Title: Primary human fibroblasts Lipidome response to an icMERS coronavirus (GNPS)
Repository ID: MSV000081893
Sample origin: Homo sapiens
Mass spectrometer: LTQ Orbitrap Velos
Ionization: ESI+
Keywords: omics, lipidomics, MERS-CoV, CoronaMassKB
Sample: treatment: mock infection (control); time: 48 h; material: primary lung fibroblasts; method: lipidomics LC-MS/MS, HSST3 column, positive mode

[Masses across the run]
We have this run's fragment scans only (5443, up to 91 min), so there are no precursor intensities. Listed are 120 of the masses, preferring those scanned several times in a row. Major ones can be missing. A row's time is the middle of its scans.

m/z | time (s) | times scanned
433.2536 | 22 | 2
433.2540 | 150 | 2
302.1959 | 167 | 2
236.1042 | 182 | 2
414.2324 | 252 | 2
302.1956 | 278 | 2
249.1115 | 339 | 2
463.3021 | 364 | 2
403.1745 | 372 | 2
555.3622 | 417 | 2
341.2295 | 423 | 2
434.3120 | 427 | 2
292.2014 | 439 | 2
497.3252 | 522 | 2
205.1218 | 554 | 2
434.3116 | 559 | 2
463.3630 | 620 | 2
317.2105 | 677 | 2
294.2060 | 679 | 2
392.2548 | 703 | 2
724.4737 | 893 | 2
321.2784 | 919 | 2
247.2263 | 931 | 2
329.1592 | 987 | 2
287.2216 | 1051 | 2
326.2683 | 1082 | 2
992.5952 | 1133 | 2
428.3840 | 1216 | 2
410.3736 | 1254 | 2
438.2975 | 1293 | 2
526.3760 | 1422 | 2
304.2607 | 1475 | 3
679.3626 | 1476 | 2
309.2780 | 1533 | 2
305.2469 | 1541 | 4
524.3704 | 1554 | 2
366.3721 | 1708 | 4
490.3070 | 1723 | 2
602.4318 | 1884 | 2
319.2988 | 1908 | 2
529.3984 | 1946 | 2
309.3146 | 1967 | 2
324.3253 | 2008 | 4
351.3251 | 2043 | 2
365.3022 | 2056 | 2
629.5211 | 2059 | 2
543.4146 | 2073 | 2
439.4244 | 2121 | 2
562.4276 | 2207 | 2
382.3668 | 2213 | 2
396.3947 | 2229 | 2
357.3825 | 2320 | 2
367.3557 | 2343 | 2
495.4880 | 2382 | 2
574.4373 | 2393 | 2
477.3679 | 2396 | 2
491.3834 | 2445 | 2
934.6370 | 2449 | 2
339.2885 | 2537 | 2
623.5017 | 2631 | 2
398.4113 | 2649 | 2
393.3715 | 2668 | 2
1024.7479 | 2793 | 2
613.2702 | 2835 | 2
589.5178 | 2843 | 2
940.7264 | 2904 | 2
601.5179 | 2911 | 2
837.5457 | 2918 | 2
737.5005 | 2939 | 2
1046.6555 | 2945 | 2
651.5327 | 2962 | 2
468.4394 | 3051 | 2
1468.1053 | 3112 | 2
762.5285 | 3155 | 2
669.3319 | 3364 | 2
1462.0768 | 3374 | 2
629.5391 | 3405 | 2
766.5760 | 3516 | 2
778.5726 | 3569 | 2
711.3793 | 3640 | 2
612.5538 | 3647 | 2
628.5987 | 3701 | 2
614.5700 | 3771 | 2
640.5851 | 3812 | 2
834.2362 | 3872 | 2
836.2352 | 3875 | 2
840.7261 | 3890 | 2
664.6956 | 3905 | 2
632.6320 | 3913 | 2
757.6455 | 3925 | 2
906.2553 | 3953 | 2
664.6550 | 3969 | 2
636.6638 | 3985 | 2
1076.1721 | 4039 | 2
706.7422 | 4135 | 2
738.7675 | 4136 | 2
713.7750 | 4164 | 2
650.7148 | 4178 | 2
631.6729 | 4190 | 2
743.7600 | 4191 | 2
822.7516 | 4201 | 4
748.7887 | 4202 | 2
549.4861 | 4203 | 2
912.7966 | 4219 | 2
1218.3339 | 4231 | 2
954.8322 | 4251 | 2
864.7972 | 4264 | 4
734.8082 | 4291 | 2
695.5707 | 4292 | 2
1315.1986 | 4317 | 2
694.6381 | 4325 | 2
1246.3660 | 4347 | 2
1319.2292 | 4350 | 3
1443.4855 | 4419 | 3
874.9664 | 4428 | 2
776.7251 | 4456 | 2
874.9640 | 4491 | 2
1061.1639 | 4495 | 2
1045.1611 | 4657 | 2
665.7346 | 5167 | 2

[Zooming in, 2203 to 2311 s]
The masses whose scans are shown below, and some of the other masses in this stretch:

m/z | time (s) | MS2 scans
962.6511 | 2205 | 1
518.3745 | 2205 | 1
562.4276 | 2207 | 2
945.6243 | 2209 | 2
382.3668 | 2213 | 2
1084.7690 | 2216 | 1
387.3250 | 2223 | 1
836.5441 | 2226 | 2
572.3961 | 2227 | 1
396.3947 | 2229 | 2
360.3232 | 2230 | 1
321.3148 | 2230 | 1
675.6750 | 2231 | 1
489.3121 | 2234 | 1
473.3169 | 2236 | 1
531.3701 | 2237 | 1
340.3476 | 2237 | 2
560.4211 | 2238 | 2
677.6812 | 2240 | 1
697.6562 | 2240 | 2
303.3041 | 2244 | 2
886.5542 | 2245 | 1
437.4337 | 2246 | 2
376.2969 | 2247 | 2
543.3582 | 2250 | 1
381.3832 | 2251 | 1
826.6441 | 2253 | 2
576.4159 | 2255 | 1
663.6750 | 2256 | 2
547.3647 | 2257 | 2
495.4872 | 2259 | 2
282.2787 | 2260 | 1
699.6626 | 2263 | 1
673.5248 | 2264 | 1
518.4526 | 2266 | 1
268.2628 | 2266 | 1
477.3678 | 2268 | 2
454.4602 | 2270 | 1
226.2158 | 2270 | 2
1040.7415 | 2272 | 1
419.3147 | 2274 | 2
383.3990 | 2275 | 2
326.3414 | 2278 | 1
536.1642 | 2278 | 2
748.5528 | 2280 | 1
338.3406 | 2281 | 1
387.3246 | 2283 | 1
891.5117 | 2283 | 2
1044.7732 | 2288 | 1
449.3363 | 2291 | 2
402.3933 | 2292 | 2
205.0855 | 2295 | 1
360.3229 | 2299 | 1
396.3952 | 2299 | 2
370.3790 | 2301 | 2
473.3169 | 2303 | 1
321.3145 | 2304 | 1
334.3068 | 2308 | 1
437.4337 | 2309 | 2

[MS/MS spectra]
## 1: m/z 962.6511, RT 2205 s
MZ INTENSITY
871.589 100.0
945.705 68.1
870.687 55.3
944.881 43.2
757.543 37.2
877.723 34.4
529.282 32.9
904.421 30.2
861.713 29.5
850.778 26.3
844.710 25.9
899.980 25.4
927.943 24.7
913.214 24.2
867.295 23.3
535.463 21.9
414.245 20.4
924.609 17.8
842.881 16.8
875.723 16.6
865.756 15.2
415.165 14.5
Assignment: Best ion formula, uncertain: C58H94NO6P2+. Another ion of the same compound would help confirm this.

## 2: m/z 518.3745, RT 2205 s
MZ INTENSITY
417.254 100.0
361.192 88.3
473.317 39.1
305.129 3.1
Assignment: Candidate ion formulas, none certain: C31H53NO3P+, score 0.14. Mass differences fit C2H7N to 473.317.

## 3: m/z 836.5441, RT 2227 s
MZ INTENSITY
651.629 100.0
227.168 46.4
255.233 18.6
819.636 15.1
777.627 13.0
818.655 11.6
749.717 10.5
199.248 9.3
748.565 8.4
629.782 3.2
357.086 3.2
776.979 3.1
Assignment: Ion formula C46H79NO10P+; adduct and structure open. This scan alone may not settle the call. Some main peaks are unassigned, so the spectrum may be mixed.

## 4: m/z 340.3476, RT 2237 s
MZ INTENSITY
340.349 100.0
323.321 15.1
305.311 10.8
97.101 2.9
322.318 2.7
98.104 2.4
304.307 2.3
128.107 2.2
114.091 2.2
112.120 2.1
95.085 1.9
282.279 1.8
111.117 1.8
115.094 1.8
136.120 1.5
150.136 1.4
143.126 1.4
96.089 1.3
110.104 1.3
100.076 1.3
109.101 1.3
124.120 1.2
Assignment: Mass differences fit NH3 to 323.321, H2O + NH3 to 305.311. Fragments with one fitting formula: 111.117 C8H15+, 109.101 C8H13+, 97.101 C7H13+, 95.085 C7H11+.

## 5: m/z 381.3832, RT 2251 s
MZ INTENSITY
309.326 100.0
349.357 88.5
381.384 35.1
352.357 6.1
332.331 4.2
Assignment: Candidate ion formulas, none certain: C24H49N2O+, score 0.82. If right, neutral C24H48N2O, [M+H]+. Assuming C24H49N2O+: peaks explained: 352.357 C23H46NO+, 349.357 C23H45N2+, 332.331 C23H42N+, 309.326 C20H41N2+. Mass differences fit CH4O to 349.357.

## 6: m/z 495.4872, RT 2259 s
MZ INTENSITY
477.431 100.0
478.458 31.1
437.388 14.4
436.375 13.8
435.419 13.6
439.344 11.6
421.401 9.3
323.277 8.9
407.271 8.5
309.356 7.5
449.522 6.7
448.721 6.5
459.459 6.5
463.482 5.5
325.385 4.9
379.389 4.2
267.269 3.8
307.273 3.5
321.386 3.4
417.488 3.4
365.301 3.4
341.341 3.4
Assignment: Best ion formula, uncertain: C31H63N2O2+. This scan alone may not settle the call. Some main peaks are unassigned, so the spectrum may be mixed.

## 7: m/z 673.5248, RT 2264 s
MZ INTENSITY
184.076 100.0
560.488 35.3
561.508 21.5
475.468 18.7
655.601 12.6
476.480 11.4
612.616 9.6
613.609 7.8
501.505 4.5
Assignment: Likely the lipid SM 32:2;O2 (C37H73N2O6P, [M+H]+).
Peak assignments: 184.076 = C12H10NO+ | 476.480 = C32H62NO+ loss of C5H12NO5P | 501.505 = C35H65O+ loss of C2H9N2O5P

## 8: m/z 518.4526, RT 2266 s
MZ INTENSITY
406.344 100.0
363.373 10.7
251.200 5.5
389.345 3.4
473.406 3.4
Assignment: Candidate ion formulas, none certain: C33H60NO3+, score 0.08.

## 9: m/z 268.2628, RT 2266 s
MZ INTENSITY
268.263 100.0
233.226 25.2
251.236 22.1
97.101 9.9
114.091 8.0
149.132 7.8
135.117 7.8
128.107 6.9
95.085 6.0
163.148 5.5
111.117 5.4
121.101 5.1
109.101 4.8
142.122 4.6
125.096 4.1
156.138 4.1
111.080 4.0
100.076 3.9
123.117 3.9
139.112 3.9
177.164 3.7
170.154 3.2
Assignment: Tentatively the lipid FA 17:1 amide (C17H33NO, [M+H]+).
Peak assignments: 95.085 = C7H11+ loss of C10H23NO | 97.101 = C7H13+ loss of C10H21NO | 100.076 = C5H10NO+ loss of C12H24 | 109.101 = C8H13+ loss of C9H21NO | 111.080 = C7H11O+ loss of C10H23N | 111.117 = C8H15+ loss of C9H19NO | 114.091 = C6H12NO+ loss of C11H22 | 121.101 = C9H13+ | 123.117 = C9H15+ loss of C8H19NO | 125.096 = C8H13O+ loss of C9H21N | 128.107 = C7H14NO+ loss of C10H20 | 135.117 = C10H15+ | 139.112 = C9H15O+ loss of C8H19N | 142.122 = C8H16NO+ loss of C9H18 | 156.138 = C9H18NO+ loss of C8H16 | 170.154 = C10H20NO+ loss of C7H14 | 233.226 = C17H29+ loss of H2O + NH3 | 251.236 = C17H31O+ loss of NH3 | 268.263 = C17H34NO+ precursor

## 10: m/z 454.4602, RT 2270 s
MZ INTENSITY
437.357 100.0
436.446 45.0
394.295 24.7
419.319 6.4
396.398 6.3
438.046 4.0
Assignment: Best ion formula, uncertain: C29H60NO2+. Some main peaks are unassigned, so the spectrum may be mixed.

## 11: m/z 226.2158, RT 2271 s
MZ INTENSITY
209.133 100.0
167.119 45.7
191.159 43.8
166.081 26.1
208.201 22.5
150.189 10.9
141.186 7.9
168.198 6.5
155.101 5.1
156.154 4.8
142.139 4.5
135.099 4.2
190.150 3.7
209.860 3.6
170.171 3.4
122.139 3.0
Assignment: Best ion formula, uncertain: C14H28NO+. Some main peaks are unassigned, so the spectrum may be mixed.

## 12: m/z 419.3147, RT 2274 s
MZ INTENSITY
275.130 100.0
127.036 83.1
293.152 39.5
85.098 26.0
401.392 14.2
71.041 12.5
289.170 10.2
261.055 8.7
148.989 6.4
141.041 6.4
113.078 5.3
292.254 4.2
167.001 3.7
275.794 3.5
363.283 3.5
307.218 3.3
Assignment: Best ion formula, uncertain: C26H43O4+. Some main peaks are unassigned, so the spectrum may be mixed.

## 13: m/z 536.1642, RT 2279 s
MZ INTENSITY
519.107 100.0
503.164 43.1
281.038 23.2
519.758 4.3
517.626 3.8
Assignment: Likely siloxane background ion. This scan alone may not settle the call.

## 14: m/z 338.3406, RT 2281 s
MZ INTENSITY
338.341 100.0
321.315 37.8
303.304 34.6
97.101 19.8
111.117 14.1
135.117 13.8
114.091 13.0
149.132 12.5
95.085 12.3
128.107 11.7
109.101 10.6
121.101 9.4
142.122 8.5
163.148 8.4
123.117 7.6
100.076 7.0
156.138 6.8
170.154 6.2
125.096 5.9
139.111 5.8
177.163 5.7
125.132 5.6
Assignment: Likely formula C22H43NO ([M+H]+, ion C22H44NO+).
Peak assignments: 95.085 = C7H11+ | 97.101 = C7H13+ | 100.076 = C5H10NO+ | 109.101 = C8H13+ | 111.117 = C8H15+ | 114.091 = C6H12NO+ | 121.101 = C9H13+ | 123.117 = C9H15+ | 125.096 = C8H13O+ | 125.132 = C9H17+ | 128.107 = C7H14NO+ | 135.117 = C10H15+ | 139.111 = C9H15O+ loss of C13H29N | 142.122 = C8H16NO+ loss of C14H28 | 149.132 = C11H17+ | 156.138 = C9H18NO+ loss of C13H26 | 163.148 = C12H19+ | 170.154 = C10H20NO+ loss of C12H24 | 177.163 = C13H21+ | 303.304 = C22H39+ loss of H2O + NH3 | 321.315 = C22H41O+ loss of NH3 | 338.341 = C22H44NO+ precursor

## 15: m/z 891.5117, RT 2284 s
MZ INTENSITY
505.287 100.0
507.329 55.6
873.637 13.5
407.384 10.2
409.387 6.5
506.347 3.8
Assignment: Likely formula C50H77O10P ([M+Na]+, ion C50H77NaO10P+). Class: Glycerophospholipids. This scan alone may not settle the call.
Peak assignments: 407.384 = C25H52NaO2+

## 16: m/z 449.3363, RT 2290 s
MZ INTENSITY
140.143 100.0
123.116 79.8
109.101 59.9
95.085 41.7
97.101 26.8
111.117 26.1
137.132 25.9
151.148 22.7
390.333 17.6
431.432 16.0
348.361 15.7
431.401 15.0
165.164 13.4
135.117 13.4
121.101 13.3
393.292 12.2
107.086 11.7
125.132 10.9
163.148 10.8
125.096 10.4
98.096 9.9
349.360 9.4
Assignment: Candidate ion formulas, none certain: C26H45N2O4+, score 0.58. If right, neutral C26H44N2O4, [M+H]+. Assuming C26H45N2O4+: assigned product ions: 165.164 C12H21+, 163.148 C12H19+, 151.148 C11H19+, 140.143 C9H18N+, 137.132 C10H17+, 135.117 C10H15+, 125.132 C9H17+, 125.096 C8H13O+, 123.116 C9H15+, 121.101 C9H13+, 111.117 C8H15+, 109.101 C8H13+, 107.086 C8H11+, 98.096 C6H12N+, 97.101 C7H13+, 95.085 C7H11+.

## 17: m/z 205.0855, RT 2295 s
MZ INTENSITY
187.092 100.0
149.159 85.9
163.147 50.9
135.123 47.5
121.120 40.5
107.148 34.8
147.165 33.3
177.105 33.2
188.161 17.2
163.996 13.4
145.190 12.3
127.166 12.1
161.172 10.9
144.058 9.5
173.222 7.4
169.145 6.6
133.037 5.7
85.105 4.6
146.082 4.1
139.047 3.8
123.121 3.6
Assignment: Best ion formula, uncertain: C12H13O3+. This scan alone may not settle the call. Some main peaks are unassigned, so the spectrum may be mixed.

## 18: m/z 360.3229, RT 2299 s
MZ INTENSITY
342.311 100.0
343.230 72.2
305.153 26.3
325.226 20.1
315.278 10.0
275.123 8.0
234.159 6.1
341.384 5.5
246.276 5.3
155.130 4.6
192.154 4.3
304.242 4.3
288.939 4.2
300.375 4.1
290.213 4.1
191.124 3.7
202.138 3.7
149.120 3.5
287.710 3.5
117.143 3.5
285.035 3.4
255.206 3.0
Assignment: Best ion formula, uncertain: C22H43NNaO+. Another ion of the same compound would help confirm this.

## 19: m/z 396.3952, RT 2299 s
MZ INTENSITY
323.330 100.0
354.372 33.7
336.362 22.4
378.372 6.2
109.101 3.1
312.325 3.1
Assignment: Candidate ion formulas, none certain: C24H50N3O+, score 0.17.

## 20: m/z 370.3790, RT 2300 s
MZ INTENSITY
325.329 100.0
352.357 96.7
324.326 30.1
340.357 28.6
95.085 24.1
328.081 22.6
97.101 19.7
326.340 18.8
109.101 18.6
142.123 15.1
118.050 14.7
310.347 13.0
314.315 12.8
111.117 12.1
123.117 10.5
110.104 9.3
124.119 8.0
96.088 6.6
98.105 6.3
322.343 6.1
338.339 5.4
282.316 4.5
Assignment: Fragments with one fitting formula: 142.123 C8H16NO+, 123.117 C9H15+, 118.050 C4H8NO3+, 111.117 C8H15+, 109.101 C8H13+, 97.101 C7H13+, 95.085 C7H11+.

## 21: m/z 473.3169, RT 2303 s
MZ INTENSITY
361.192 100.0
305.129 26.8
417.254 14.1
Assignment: Likely formula C29H45O3P ([M+H]+, ion C29H46O3P+).
Peak assignments: 305.129 = C17H22O3P+ loss of C12H24 | 361.192 = C21H30O3P+ loss of C8H16 | 417.254 = C25H38O3P+ loss of C4H8

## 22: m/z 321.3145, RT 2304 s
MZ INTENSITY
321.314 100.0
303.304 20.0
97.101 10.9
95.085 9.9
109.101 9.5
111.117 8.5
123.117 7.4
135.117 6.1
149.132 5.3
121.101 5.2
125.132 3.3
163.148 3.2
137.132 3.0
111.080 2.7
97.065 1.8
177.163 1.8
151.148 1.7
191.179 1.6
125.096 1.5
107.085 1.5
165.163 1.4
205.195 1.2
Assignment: Level 3: related to the [M+H-H2O]+ ion of Lactobacillic acid, CCCCCCC1CC1CCCCCCCCCC(=O)O, with +C3H6 (+42.0470 Da). (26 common, 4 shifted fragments) That gives C22H41O+.
Peak assignments: 95.085 = C7H11+ | 97.065 = C6H9O+ | 97.101 = C7H13+ | 107.085 = C8H11+ | 109.101 = C8H13+ | 111.080 = C7H11O+ | 111.117 = C8H15+ | 121.101 = C9H13+ | 123.117 = C9H15+ loss of C13H26O | 125.096 = C8H13O+ loss of C14H28 | 125.132 = C9H17+ loss of C13H24O | 135.117 = C10H15+ loss of C12H26O | 137.132 = C10H17+ loss of C12H24O | 149.132 = C11H17+ loss of C11H24O | 151.148 = C11H19+ loss of C11H22O | 163.148 = C12H19+ loss of C10H22O | 165.163 = C12H21+ loss of C10H20O | 177.163 = C13H21+ loss of C9H20O | 191.179 = C14H23+ loss of C8H18O | 205.195 = C15H25+ loss of C7H16O | 303.304 = C22H39+ loss of H2O | 321.314 = C22H41O+ precursor

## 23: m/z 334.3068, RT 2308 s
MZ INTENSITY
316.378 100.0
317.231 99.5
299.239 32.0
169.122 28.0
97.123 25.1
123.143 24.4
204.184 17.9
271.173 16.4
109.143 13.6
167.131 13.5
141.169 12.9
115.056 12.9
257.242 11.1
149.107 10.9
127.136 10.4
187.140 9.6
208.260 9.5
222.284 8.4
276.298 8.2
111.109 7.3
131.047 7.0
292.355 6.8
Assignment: Not annotated.

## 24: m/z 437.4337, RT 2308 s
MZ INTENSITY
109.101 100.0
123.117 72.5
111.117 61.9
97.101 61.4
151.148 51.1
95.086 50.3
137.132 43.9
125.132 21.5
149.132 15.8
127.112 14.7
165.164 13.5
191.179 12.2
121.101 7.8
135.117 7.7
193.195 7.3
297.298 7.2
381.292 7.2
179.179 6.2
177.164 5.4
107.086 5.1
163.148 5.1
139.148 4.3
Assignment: Likely formula C29H56O2 ([M+H]+, ion C29H57O2+).
Peak assignments: 95.086 = C7H11+ | 97.101 = C7H13+ | 107.086 = C8H11+ | 109.101 = C8H13+ | 111.117 = C8H15+ | 121.101 = C9H13+ | 123.117 = C9H15+ | 125.132 = C9H17+ | 127.112 = C8H15O+ | 135.117 = C10H15+ | 137.132 = C10H17+ | 139.148 = C10H19+ | 149.132 = C11H17+ | 151.148 = C11H19+ | 163.148 = C12H19+ | 165.164 = C12H21+ | 177.164 = C13H21+ | 179.179 = C13H23+ | 191.179 = C14H23+ | 193.195 = C14H25+

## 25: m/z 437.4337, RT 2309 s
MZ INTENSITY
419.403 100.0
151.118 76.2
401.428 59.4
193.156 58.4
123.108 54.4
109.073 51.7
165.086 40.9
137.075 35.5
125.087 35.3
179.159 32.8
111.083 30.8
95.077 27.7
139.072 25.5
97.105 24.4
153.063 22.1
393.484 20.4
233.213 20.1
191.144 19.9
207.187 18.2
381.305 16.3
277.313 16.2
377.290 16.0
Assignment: Ion formula C29H57O2+; adduct and structure open. This scan alone may not settle the call. Some main peaks are unassigned, so the spectrum may be mixed.

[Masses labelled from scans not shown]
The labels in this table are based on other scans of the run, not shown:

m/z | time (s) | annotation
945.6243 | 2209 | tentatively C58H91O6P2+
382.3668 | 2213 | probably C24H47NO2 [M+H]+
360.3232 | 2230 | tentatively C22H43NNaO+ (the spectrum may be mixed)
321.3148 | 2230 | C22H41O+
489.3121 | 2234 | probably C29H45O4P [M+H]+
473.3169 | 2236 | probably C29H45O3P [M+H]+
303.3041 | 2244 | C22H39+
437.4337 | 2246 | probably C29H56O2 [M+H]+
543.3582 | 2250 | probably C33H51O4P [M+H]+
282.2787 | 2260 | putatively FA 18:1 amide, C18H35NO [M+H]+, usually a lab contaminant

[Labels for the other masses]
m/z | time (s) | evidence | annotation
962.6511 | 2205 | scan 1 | tentatively C58H94NO6P2+
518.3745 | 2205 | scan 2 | not assigned
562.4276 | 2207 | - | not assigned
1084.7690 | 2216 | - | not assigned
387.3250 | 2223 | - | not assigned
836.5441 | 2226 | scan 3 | probably C46H79NO10P+ (the spectrum may be mixed)
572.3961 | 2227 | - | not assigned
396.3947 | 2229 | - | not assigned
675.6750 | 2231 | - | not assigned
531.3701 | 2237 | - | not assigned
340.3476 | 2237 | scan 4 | not assigned
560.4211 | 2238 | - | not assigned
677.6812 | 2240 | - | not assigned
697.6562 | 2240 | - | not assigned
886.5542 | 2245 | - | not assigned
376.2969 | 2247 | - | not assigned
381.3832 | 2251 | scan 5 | not assigned
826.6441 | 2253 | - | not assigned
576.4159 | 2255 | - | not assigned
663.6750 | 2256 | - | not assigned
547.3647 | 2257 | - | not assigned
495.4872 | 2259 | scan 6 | tentatively C31H63N2O2+ (the spectrum may be mixed)
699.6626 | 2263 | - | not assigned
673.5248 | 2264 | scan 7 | likely SM 32:2;O2, C37H73N2O6P [M+H]+
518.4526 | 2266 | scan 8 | not assigned
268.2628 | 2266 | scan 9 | tentatively FA 17:1 amide, C17H33NO [M+H]+, usually a lab contaminant
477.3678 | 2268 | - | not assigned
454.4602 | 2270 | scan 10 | tentatively C29H60NO2+ (the spectrum may be mixed)
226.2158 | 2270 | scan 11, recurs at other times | tentatively C14H28NO+ (the spectrum may be mixed) (perhaps background, or a peak's tail)
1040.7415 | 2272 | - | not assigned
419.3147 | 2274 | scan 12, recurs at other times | tentatively C26H43O4+ (the spectrum may be mixed) (perhaps background, or a peak's tail)
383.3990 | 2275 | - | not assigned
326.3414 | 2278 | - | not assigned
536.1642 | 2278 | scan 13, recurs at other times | probably a siloxane background ion (perhaps background, or a peak's tail)
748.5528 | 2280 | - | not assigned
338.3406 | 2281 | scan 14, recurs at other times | probably C22H43NO [M+H]+ (perhaps background, or a peak's tail)
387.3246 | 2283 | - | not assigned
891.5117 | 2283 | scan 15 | probably C50H77O10P [M+Na]+
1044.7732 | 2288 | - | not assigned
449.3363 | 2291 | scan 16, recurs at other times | not assigned (perhaps background, or a peak's tail)
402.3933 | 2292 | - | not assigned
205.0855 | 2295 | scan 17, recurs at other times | tentatively C12H13O3+ (the spectrum may be mixed) (perhaps background, or a peak's tail)
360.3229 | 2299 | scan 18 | tentatively C22H43NNaO+
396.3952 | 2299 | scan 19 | not assigned
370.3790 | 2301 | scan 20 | not assigned
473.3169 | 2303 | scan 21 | probably C29H45O3P [M+H]+
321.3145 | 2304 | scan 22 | C22H41O+
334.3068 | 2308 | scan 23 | not assigned
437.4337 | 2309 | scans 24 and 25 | probably C29H56O2 [M+H]+